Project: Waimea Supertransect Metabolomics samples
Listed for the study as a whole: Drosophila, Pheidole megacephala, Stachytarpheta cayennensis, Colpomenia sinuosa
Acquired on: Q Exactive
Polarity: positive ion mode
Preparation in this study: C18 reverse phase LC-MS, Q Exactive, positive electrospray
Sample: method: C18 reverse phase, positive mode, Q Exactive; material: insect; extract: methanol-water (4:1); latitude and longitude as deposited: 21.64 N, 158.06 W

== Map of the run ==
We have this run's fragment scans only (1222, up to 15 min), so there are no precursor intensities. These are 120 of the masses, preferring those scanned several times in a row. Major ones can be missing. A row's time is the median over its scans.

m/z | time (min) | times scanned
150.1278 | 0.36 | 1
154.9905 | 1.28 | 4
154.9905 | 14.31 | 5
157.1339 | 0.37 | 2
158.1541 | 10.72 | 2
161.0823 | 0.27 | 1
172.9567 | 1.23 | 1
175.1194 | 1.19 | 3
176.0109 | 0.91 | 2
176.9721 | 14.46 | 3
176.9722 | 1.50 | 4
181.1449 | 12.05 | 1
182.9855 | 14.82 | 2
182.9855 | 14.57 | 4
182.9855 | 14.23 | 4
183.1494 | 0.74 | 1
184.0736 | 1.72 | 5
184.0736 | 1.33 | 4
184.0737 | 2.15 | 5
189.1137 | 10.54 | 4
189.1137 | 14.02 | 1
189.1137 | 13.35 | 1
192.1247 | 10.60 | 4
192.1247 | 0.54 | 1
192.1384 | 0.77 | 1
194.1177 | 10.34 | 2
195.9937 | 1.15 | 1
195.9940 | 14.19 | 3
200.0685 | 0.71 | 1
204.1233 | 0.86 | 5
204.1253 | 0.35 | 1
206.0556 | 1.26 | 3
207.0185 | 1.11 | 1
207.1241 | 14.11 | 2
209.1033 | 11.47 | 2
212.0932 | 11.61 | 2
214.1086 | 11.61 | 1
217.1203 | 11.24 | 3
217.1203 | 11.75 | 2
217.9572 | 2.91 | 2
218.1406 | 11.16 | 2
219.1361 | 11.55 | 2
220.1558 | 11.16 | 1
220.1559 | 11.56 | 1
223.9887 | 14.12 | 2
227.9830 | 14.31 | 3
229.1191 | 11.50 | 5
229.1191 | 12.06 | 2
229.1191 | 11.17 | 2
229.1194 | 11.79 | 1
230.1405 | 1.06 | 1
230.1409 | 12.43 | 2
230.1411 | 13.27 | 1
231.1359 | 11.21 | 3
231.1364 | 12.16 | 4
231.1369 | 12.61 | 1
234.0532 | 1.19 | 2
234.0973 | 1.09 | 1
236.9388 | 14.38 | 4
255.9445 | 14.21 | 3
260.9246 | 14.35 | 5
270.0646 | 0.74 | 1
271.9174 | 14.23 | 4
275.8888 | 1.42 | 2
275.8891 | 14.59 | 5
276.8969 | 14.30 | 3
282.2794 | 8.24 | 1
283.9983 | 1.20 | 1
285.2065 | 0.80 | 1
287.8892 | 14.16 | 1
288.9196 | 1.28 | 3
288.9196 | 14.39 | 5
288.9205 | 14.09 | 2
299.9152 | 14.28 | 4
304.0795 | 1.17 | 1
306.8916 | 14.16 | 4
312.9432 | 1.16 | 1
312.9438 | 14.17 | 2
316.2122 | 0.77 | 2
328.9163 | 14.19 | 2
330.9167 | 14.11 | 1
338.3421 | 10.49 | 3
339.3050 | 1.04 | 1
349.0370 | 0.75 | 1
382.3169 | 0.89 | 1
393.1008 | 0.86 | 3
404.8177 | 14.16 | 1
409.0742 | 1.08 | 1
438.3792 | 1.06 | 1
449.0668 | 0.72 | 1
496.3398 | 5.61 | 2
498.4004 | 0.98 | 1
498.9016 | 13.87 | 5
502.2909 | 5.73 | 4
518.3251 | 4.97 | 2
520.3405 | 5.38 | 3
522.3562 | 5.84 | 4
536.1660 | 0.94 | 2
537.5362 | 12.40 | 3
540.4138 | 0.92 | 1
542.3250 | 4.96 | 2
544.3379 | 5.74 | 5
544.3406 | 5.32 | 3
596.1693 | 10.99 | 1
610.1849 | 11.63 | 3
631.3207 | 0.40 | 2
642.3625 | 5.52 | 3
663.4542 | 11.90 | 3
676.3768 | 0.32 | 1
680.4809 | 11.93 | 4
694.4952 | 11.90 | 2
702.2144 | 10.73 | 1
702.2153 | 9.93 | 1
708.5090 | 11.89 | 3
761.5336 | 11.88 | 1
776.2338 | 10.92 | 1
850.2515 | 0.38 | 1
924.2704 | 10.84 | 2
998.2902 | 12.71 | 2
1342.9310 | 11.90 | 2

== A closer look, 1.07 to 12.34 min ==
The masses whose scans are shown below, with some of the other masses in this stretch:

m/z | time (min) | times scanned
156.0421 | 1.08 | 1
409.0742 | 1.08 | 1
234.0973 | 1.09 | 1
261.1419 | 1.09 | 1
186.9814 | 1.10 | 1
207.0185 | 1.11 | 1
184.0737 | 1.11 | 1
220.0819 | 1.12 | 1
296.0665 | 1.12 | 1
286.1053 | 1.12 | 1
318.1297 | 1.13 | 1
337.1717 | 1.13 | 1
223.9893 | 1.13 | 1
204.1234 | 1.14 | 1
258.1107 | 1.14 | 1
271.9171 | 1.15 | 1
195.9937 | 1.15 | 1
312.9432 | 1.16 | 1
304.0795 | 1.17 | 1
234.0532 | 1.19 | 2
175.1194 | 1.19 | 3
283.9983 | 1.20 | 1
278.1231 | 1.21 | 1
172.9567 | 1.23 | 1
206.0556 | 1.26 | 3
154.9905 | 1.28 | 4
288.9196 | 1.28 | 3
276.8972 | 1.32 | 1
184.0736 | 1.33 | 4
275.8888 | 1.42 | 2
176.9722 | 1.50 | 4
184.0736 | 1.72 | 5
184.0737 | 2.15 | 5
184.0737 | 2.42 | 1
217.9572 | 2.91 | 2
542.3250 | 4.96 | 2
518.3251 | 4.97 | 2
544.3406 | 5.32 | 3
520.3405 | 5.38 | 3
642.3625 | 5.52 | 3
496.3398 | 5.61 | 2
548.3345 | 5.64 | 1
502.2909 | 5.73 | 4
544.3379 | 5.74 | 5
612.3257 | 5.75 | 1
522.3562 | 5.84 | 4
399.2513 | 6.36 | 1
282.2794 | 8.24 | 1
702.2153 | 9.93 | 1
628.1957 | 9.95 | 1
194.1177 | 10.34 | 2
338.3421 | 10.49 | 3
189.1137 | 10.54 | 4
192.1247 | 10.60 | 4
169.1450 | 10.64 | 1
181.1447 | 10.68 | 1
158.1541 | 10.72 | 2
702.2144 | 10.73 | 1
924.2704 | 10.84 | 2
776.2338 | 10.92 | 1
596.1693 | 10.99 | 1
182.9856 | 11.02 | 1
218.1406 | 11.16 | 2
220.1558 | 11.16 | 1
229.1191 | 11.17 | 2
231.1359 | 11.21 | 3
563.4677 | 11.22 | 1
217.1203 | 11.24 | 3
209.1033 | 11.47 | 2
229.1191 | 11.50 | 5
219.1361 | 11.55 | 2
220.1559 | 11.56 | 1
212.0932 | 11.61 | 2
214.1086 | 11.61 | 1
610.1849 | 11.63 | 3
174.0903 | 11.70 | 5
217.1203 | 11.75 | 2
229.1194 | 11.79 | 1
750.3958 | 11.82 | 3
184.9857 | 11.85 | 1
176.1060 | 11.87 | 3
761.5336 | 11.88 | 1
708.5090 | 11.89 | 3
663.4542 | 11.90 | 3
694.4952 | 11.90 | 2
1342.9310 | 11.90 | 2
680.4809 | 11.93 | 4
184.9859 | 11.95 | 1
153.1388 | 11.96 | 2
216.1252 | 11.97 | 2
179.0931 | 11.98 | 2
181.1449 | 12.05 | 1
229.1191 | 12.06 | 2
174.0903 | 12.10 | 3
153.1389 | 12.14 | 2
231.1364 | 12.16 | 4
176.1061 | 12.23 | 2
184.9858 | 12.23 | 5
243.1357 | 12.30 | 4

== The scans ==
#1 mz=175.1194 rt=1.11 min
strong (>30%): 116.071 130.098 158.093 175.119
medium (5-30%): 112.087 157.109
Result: Ion formula C6H15N4O2+; adduct and structure open. (p = 1.00).
Assigned peaks: 175.119: C6H15N4O2+ (precursor) | 158.093: C6H12N3O2+ | 157.109: C6H13N4O+ | 130.098: C5H12N3O+ | 116.071: C5H10NO2+ | 112.087: C5H10N3+

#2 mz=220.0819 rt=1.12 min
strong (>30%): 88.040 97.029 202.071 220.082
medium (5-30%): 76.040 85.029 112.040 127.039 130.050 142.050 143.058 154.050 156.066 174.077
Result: Ion formula C8H14NO6+; adduct and structure open. (p = 1.00). Class: Carboxylic acids and derivatives.
Assigned peaks: 220.082: C8H14NO6+ (precursor) | 202.071: C8H12NO5+ | 174.077: C7H12NO4+ | 156.066: C7H10NO3+ | 154.050: C7H8NO3+ | 142.050: C6H8NO3+ | 130.050: C5H8NO3+ | 127.039: C6H7O3+ | 112.040: C5H6NO2+ | 97.029: C5H5O2+ | 88.040: C3H6NO2+ | 85.029: C4H5O2+ | 76.040: C2H6NO2+

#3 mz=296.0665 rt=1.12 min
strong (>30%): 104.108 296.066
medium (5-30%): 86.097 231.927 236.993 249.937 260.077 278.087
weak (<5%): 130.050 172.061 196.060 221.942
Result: Likely Glycero-3-phosphocholine, C[N+](C)(C)CCOP(=O)([O-])OCC(O)CO or a close isomer (C8H20NO6P, [M+K]+). (p = 0.81). Class: Glycerophospholipids.
Assigned peaks: 296.066: C8H20KNO6P+ (precursor) | 236.993: C5H11KO6P+ | 130.050: C5H8NO3+ | 104.108: C5H14NO+ | 86.097: C5H12N+
Structure candidates for C8H20NO6P [M+K]+, most likely first: Glycero-3-phosphocholine, C[N+](C)(C)CCOP(=O)([O-])OCC(O)CO, p=0.41 | not listed, p=0.59

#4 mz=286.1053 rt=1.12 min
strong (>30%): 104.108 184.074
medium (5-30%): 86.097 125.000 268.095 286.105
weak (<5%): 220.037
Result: Ion formula C9H21NO7P+; adduct and structure open. (p = 0.99). Class: Glycerophospholipids.
Assigned peaks: 286.105: C9H21NO7P+ (precursor) | 184.074: C5H15NO4P+ | 125.000: C2H6O4P+ | 104.108: C5H14NO+ | 86.097: C5H12N+
Structure candidates, most likely first: alpha-lysophosphatidylcholine, C[N+](C)(C)CCOP(=O)(O)OCC(CO)OC=O as [M+H]+, p=0.23 | C[N+](C)(C)CCOP(=O)([O-])OCC(O)COC=O as [M+H]+ (in silico), p=0.14 | not listed, p=0.63

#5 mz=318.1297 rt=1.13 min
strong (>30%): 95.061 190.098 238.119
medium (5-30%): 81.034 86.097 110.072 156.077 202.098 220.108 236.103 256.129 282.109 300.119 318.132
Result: C12H20N3O7+; most likely C12H19N3O7 as [M+H]+. No structure assigned. (p = 0.97).
Assigned peaks: 318.132: C12H20N3O7+ (precursor) | 282.109: C12H16N3O5+ | 238.119: C11H16N3O3+ | 236.103: C11H14N3O3+ | 220.108: C11H14N3O2+ | 202.098: C11H12N3O+ | 190.098: C10H12N3O+ | 156.077: C6H10N3O2+ | 110.072: C5H8N3+ | 95.061: C5H7N2+ | 86.097: C5H12N+ | 81.034: C5H5O+
Structure candidates for C12H19N3O7 [M+H]+, most likely first: <small>D</small>-Fructose-<small>L</small>-histidine, O=C(O)C(Cc1cnc[nH]1)NCC(=O)C(O)C(O)C(O)CO, p=0.20 | N-(1-Deoxy-1-fructosyl)histidine, O=C(O)C(Cc1c[nH]cn1)NCC1(O)OC(CO)C(O)C1O, p=0.12 | O=C(O)C(Cc1cnc[nH]1)NCC1(O)OCC(O)C(O)C1O, p=0.05 | not listed, p=0.63

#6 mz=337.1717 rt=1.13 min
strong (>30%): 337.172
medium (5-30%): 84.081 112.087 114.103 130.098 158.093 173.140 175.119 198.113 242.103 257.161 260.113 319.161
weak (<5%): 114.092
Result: C12H25N4O7+; most likely C12H24N4O7 as [M+H]+. No structure assigned. (p = 0.93).
Assigned peaks: 337.172: C12H25N4O7+ (precursor) | 260.113: C9H16N4O5+• | 242.103: C11H16NO5+ | 198.113: C10H16NO3+ | 175.119: C6H15N4O2+ | 173.140: C7H17N4O+ | 158.093: C6H12N3O2+ | 130.098: C5H12N3O+ | 114.103: C5H12N3+ | 114.092: C6H12NO+ | 112.087: C5H10N3+ | 84.081: C5H10N+
Structure candidates for C12H24N4O7 [M+H]+, most likely first: N2-Fructopyranosylarginine, N=C(N)NCCCC(NCC1(O)OCC(O)C(O)C1O)C(=O)O, p=0.17 | NC(N)=NCCCC(NC(C=O)C(O)C(O)C(O)CO)C(=O)O (in silico), p=0.08 | NC(N)=NCCCC(NC1C(O)OC(CO)C(O)C1O)C(=O)O, p=0.07 | NC(N)=NCCCC(NCC(=O)C(O)C(O)C(O)CO)C(=O)O, p=0.06 | not listed, p=0.62

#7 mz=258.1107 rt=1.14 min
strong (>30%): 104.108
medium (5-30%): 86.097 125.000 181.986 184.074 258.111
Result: Appears at about the same time as scan 3, and together they fit one molecule, C8H20NO6P, as [M+K]+ there and [M+H]+ here. Going by this scan only: By mass alone: 104.108 C5H14NO+, 86.097 C5H12N+. Often a marker: 104.108 (choline); isomers are possible. Tentative formulas, best first: C8H21NO6P+, score 0.34; C10H21KNO4+, score 0.08. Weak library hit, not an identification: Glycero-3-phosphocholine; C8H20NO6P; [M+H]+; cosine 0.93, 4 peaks.

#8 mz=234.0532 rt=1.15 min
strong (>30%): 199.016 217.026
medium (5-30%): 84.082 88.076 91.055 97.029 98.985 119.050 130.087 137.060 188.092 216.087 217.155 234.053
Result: Ion formula C8H13NO5P+; adduct and structure open. (p = 0.93).
Assigned peaks: 234.053: C8H13NO5P+ (precursor) | 217.026: C8H10O5P+ | 199.016: C8H8O4P+ | 137.060: C8H9O2+ | 130.087: C6H12NO2+ | 119.050: C8H7O+ | 98.985: H4O4P+ | 97.029: C5H5O2+ | 91.055: C7H7+ | 88.076: C4H10NO+ | 84.082: C5H10N+

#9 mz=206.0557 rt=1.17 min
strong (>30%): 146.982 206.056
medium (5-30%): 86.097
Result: [M+Na]+ of C5H14NO4P, probably Phosphocholine, C[N+](C)(C)CCOP(=O)([O-])O. (p = 0.82).
Assigned peaks: 206.056: C5H14NNaO4P+ (precursor) | 146.982: C2H5NaO4P+ | 86.097: C5H12N+
Structure candidates for C5H14NO4P [M+Na]+, most likely first: Phosphocholine, C[N+](C)(C)CCOP(=O)([O-])O, p=0.82 | not listed, p=0.18

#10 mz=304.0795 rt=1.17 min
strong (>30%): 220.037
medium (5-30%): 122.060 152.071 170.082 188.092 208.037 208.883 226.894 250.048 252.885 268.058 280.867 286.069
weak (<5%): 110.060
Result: Precursor loses H2O to 286.069. Tentative formulas, best first: C13H15NNaO6+, score 0.60. Top candidate: [M+Na]+ of C13H15NO6. If C13H15NNaO6+: fragments: 286.069 C13H13NNaO5+, 170.082 C8H12NO3+, 152.071 C8H10NO2+, 122.060 C7H8NO+, 110.060 C6H8NO+.

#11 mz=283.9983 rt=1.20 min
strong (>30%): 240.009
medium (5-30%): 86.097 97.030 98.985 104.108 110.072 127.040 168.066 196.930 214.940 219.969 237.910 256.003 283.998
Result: Precursor loses CO to 256.003, CO2 to 240.009.

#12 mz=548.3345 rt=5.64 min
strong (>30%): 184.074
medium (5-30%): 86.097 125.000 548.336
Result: Ion formula C27H51NO8P+; adduct and structure open. (p = 0.94).
Assigned peaks: 548.336: C27H51NO8P+ (precursor) | 184.074: C5H15NO4P+ | 125.000: C2H6O4P+ | 86.097: C5H12N+

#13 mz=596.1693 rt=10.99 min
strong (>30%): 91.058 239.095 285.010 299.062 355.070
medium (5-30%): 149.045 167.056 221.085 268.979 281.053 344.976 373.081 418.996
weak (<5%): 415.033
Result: Reads as siloxane background ion. (p = 0.95)

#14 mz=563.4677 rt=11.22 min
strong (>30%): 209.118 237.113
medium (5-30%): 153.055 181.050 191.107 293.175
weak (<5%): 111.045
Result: Ion formula C35H63O5+; adduct and structure open. (p = 0.98).
Assigned peaks: 293.175: C17H25O4+ | 237.113: C13H17O4+ | 209.118: C12H17O3+ | 191.107: C12H15O2+ | 181.050: C9H9O4+ | 153.055: C8H9O3+ | 111.045: C6H7O2+

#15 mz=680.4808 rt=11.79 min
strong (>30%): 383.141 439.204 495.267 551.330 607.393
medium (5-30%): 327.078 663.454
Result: Ion formula C42H67NO4P+; adduct and structure open.

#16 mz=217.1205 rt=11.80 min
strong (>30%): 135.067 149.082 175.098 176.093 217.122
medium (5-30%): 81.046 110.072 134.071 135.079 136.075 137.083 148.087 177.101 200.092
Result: Ion formula probably C10H13N6+. (p = 0.77).
Assigned peaks: 217.122: C10H13N6+ (precursor) | 177.101: C8H11N5+• | 149.082: C7H9N4+ | 148.087: C8H10N3+ | 137.083: C6H9N4+ | 136.075: C6H8N4+• | 135.079: C7H9N3+• | 135.067: C6H7N4+ | 134.071: C7H8N3+ | 110.072: C5H8N3+ | 81.046: C4H5N2+

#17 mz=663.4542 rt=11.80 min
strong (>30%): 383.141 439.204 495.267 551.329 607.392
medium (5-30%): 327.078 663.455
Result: Ion formula C42H64O4P+; adduct and structure open.

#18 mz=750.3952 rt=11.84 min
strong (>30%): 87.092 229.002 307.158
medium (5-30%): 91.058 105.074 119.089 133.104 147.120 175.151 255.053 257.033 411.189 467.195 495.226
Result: By mass alone: 87.092 C4H11N2+.

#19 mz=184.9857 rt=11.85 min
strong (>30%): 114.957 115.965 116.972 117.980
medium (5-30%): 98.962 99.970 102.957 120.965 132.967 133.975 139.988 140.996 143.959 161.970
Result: Reads as inorganic or metal-containing ion. (p = 0.80)

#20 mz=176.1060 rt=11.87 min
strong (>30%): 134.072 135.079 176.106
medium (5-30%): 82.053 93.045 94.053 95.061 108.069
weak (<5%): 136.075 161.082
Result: By mass alone: 134.072 C7H8N3+.

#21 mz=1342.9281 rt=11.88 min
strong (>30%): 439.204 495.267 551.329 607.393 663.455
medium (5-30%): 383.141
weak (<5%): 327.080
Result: [2M+NH4]+ of C42H63O4P, probably Tris(2,4-di-tert-butylphenyl)phosphate, CC(C)(C)c1ccc(OP(=O)(Oc2ccc(C(C)(C)C)cc2C(C)(C)C)Oc2ccc(C(C)(C)C)cc2C(C)(C)C)c(C(C)(C)C)c1. This ion alone may not settle the call. (p = 0.74).
Assigned peaks: 439.204: C19H37O7P2+ | 383.141: C15H29O7P2+ | 327.080: C18H16O4P+

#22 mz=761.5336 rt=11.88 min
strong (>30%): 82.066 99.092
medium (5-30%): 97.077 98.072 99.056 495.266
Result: By mass alone: 99.092 C5H11N2+, 99.056 C4H7N2O+, 98.072 C4H8N3+, 97.077 C5H9N2+, 82.066 C5H8N+.

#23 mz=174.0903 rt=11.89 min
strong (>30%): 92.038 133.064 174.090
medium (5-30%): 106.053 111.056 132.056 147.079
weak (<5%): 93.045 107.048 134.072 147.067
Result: Precursor loses HCN to 147.079. By mass alone: 147.067 C7H7N4+, 134.072 C7H8N3+, 132.056 C7H6N3+.

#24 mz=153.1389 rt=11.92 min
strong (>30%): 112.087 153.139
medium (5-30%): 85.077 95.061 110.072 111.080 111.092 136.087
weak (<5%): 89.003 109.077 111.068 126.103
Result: Ion formula probably C9H17N2+. The call may need more than this one scan.

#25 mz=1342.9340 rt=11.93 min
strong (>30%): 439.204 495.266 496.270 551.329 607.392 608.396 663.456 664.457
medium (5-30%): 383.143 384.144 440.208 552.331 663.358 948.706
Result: Ion formula C84H130NO8P2+; adduct and structure open. This ion alone may not settle the call. Some main peaks are unassigned, so the spectrum may be mixed.

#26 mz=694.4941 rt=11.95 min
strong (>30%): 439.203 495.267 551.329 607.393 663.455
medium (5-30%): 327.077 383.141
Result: Precursor loses CH5N to 663.455. Tentative formulas, best first: C36H74NO7P2+, score 0.65. Top candidate: [M+H]+ of C36H73NO7P2. If C36H74NO7P2+: assigned ions: 663.455 C35H69O7P2+, 607.393 C31H61O7P2+, 551.329 C27H53O7P2+, 495.267 C23H45O7P2+, 439.203 C19H37O7P2+, 383.141 C15H29O7P2+, 327.077 C11H21O7P2+.

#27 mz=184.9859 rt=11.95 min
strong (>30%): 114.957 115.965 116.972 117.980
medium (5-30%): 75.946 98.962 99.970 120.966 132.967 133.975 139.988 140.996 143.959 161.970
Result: Reads as inorganic or metal-containing ion. (p = 0.80)

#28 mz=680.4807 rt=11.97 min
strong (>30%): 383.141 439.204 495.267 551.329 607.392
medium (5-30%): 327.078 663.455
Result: Elutes with scan 21, and together they fit one molecule, C42H63O4P, as [2M+NH4]+ there and [M+NH4]+ here. So this ion is probably C42H67NO4P+.

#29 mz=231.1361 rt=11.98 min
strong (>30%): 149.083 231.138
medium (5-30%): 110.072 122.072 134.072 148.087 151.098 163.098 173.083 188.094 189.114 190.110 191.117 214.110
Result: Precursor loses NH3 to 214.110. By mass alone: 173.083 C9H9N4+, 151.098 C6H15O4+, 149.083 C7H9N4+, 134.072 C7H8N3+, 122.072 C6H8N3+, 110.072 C5H8N3+. Often a marker: 110.072 (histidine immonium); isomers are possible. Tentative formulas, best first: C11H15N6+, score 0.43.

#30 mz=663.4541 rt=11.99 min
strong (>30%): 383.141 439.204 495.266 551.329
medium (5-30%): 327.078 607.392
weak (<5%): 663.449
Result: Appears at about the same time as scan 21, and the two masses fit one molecule, C42H63O4P, as [2M+NH4]+ there and [M+H]+ here. So this ion is probably C42H64O4P+.

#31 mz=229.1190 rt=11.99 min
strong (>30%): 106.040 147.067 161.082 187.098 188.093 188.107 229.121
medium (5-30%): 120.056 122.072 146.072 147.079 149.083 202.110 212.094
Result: Ion formula probably C11H13N6+. (p = 0.57).
Assigned peaks: 229.121: C11H13N6+ (precursor) | 212.094: C11H10N5+ | 202.110: C10H12N5+ | 188.107: C10H12N4+• | 187.098: C10H11N4+ | 161.082: C8H9N4+ | 149.083: C7H9N4+ | 147.079: C8H9N3+• | 147.067: C7H7N4+ | 146.072: C8H8N3+ | 122.072: C6H8N3+ | 120.056: C6H6N3+ | 106.040: C5H4N3+

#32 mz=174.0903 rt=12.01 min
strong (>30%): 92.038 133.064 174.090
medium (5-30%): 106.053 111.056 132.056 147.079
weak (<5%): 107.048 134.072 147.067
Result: Precursor loses HCN to 147.079. By mass alone: 147.067 C7H7N4+, 134.072 C7H8N3+, 132.056 C7H6N3+.

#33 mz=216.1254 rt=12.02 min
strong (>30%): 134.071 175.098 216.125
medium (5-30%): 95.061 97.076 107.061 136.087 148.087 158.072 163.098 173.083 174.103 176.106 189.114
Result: Ion formula C11H14N5+; adduct and structure open. (p = 1.00).
Assigned peaks: 216.125: C11H14N5+ (precursor) | 189.114: C10H13N4+ | 176.106: C9H12N4+• | 174.103: C10H12N3+ | 173.083: C9H9N4+ | 163.098: C8H11N4+ | 158.072: C9H8N3+ | 148.087: C8H10N3+ | 136.087: C7H10N3+ | 134.071: C7H8N3+ | 107.061: C6H7N2+ | 97.076: C5H9N2+ | 95.061: C5H7N2+

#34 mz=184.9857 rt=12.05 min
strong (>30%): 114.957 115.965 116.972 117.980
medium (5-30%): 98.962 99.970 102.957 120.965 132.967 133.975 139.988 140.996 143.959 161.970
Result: Reads as inorganic or metal-containing ion. (p = 0.80)

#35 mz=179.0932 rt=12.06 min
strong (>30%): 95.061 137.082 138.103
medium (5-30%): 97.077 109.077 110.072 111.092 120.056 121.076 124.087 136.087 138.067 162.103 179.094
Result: C8H11N4O+; most likely C8H10N4O as [M+H]+. No structure assigned. (p = 0.86).
Assigned peaks: 179.094: C8H11N4O+ (precursor) | 138.067: C6H8N3O+ | 137.082: C6H9N4+ | 136.087: C7H10N3+ | 124.087: C6H10N3+ | 121.076: C7H9N2+ | 120.056: C6H6N3+ | 111.092: C6H11N2+ | 110.072: C5H8N3+ | 109.077: C6H9N2+ | 97.077: C5H9N2+ | 95.061: C5H7N2+

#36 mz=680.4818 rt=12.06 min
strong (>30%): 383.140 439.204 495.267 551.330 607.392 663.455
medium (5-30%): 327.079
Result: Elutes with scan 21, and the two masses fit one molecule, C42H63O4P, as [2M+NH4]+ there and [M+NH4]+ here. [M+NH4]+ of C42H63O4P, probably Tris(2,4-di-tert-butylphenyl)phosphate, CC(C)(C)c1ccc(OP(=O)(Oc2ccc(C(C)(C)C)cc2C(C)(C)C)Oc2ccc(C(C)(C)C)cc2C(C)(C)C)c(C(C)(C)C)c1.

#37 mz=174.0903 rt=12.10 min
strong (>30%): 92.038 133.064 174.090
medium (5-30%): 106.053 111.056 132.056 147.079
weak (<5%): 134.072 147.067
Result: Precursor loses HCN to 147.079. By mass alone: 147.067 C7H7N4+, 134.072 C7H8N3+, 132.056 C7H6N3+.

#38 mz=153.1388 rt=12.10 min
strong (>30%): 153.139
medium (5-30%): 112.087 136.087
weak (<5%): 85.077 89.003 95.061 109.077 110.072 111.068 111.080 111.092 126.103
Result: Ion formula probably C9H17N2+. The call may need more than this one scan.

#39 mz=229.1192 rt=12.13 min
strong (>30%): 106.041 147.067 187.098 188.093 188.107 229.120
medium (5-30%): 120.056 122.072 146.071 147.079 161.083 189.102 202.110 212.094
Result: Ion formula probably C11H13N6+. (p = 0.57).
Assigned peaks: 229.120: C11H13N6+ (precursor) | 212.094: C11H10N5+ | 202.110: C10H12N5+ | 188.107: C10H12N4+• | 188.093: C9H10N5+ | 187.098: C10H11N4+ | 161.083: C8H9N4+ | 147.079: C8H9N3+• | 147.067: C7H7N4+ | 146.071: C8H8N3+ | 122.072: C6H8N3+ | 120.056: C6H6N3+ | 106.041: C5H4N3+

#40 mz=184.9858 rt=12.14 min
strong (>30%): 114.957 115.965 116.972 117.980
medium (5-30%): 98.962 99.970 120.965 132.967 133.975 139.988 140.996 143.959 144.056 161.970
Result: Reads as inorganic or metal-containing ion. (p = 0.80)

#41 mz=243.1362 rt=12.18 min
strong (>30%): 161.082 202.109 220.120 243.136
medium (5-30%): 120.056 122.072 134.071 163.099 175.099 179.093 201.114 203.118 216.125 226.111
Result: Ion formula probably C12H15N6+. This ion alone may not settle the call. (p = 0.89).
Assigned peaks: 243.136: C12H15N6+ (precursor) | 226.111: C12H12N5+ | 216.125: C11H14N5+ | 202.109: C10H12N5+ | 201.114: C11H13N4+ | 175.099: C9H11N4+ | 163.099: C8H11N4+ | 161.082: C8H9N4+ | 134.071: C7H8N3+ | 122.072: C6H8N3+ | 120.056: C6H6N3+

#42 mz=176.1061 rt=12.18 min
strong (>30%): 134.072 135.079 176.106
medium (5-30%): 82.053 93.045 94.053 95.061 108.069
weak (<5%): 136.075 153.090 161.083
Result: By mass alone: 134.072 C7H8N3+.

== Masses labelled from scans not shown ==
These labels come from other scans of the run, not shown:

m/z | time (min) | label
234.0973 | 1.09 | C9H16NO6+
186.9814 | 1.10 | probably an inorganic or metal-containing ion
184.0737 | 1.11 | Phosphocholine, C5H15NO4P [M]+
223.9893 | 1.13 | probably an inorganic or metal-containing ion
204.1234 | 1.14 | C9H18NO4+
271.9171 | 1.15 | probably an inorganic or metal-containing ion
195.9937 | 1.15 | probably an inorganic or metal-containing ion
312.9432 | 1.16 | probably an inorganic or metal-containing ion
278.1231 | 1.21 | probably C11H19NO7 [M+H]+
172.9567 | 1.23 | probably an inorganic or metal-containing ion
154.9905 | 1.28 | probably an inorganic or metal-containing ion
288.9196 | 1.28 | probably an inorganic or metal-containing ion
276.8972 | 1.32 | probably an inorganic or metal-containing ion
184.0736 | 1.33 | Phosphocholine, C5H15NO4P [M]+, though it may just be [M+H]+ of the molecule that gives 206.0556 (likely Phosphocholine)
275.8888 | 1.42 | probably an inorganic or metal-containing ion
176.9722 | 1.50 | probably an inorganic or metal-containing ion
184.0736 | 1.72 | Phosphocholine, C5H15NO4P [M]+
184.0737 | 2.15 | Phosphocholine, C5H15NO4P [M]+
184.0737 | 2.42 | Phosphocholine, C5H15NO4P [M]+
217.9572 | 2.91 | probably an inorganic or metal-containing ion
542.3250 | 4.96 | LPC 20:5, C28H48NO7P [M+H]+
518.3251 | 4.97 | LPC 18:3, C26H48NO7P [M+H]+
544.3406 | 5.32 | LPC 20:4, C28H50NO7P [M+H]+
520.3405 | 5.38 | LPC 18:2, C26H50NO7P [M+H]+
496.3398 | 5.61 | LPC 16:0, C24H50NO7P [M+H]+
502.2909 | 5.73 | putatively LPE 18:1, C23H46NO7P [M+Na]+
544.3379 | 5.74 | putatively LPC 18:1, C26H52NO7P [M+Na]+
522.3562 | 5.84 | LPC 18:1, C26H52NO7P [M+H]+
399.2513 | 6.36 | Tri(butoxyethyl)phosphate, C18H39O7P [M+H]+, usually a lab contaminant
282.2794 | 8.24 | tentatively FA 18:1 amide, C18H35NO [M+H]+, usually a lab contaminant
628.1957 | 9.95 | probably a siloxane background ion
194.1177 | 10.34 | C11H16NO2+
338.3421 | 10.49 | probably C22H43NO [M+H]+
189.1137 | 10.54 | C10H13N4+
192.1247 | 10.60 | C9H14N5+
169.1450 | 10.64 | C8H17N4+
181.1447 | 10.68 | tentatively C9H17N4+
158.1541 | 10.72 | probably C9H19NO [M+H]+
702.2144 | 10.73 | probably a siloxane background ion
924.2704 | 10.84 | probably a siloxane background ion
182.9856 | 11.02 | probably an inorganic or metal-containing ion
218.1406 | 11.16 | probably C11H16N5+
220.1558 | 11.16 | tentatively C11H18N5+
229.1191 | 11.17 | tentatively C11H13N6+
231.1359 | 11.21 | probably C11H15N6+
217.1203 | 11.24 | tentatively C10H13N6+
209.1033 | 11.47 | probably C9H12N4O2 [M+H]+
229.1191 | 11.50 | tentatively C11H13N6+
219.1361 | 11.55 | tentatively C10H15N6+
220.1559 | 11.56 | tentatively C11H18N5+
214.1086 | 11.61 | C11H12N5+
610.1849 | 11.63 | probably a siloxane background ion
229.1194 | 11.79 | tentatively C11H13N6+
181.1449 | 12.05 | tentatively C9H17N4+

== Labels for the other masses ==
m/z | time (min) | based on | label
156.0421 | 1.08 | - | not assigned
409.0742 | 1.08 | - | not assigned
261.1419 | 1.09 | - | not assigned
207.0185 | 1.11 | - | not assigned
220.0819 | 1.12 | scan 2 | C8H14NO6+
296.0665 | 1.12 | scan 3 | likely Glycero-3-phosphocholine or an isomer, C8H20NO6P [M+K]+
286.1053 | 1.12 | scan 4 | C9H21NO7P+
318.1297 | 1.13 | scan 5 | probably C12H19N3O7 [M+H]+
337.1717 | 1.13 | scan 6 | probably C12H24N4O7 [M+H]+
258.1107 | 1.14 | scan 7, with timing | probably [M+H]+ of the molecule that gives 296.0665 (likely Glycero-3-phosphocholine or an isomer)
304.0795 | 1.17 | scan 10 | not assigned
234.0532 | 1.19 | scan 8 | C8H13NO5P+
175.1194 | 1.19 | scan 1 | C6H15N4O2+
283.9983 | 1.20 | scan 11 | not assigned
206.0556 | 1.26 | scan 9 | likely Phosphocholine, C5H14NO4P [M+Na]+
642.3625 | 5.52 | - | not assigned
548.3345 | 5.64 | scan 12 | C27H51NO8P+
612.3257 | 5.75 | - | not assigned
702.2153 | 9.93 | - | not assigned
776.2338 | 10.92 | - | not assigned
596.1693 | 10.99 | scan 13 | probably a siloxane background ion
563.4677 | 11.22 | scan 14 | C35H63O5+
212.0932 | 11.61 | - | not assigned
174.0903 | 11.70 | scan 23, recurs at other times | not assigned (perhaps background, or a peak's tail)
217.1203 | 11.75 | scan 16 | tentatively C10H13N6+
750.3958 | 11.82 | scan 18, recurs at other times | not assigned (perhaps background, or a peak's tail)
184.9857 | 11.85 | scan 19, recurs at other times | probably an inorganic or metal-containing ion (perhaps background, or a peak's tail)
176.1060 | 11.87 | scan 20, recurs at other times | not assigned (perhaps background, or a peak's tail)
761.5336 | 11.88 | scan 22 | not assigned
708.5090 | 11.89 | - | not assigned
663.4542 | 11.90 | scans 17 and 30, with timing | probably [M+H]+ of the molecule that gives 680.4809 (likely Tris(2,4-di-tert-butylphenyl)phosphate), usually a lab contaminant
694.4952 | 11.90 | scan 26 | not assigned
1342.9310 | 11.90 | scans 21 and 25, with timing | probably [2M+NH4]+ of the molecule that gives 680.4809 (likely Tris(2,4-di-tert-butylphenyl)phosphate), usually a lab contaminant
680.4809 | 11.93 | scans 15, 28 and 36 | likely Tris(2,4-di-tert-butylphenyl)phosphate, C42H63O4P [M+NH4]+, usually a lab contaminant
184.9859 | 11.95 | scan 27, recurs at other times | probably an inorganic or metal-containing ion (perhaps background, or a peak's tail)
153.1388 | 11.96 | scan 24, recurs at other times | tentatively C9H17N2+ (perhaps background, or a peak's tail)
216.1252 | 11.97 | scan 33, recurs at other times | C11H14N5+ (perhaps background, or a peak's tail)
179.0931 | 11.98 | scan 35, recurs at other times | probably C8H10N4O [M+H]+ (perhaps background, or a peak's tail)
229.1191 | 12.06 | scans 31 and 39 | tentatively C11H13N6+
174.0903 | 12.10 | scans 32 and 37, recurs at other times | not assigned (perhaps background, or a peak's tail)
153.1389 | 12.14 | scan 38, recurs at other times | tentatively C9H17N2+ (perhaps background, or a peak's tail)
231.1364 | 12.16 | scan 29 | not assigned
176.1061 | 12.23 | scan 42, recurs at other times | not assigned (perhaps background, or a peak's tail)
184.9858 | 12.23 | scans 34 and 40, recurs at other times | probably an inorganic or metal-containing ion (perhaps background, or a peak's tail)
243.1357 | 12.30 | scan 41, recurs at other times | tentatively C12H15N6+ (perhaps background, or a peak's tail)

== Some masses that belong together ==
- At 1.12 min, 2 masses probably come from one molecule, likely Glycero-3-phosphocholine or an isomer (C8H20NO6P): 296.0665 [M+K]+ and 258.1107 [M+H]+.
- At 11.93 min, 3 masses probably come from one molecule, likely Tris(2,4-di-tert-butylphenyl)phosphate (C42H63O4P), usually a lab contaminant: 680.4809 [M+NH4]+, 663.4542 [M+H]+ and 1342.9310 [2M+NH4]+.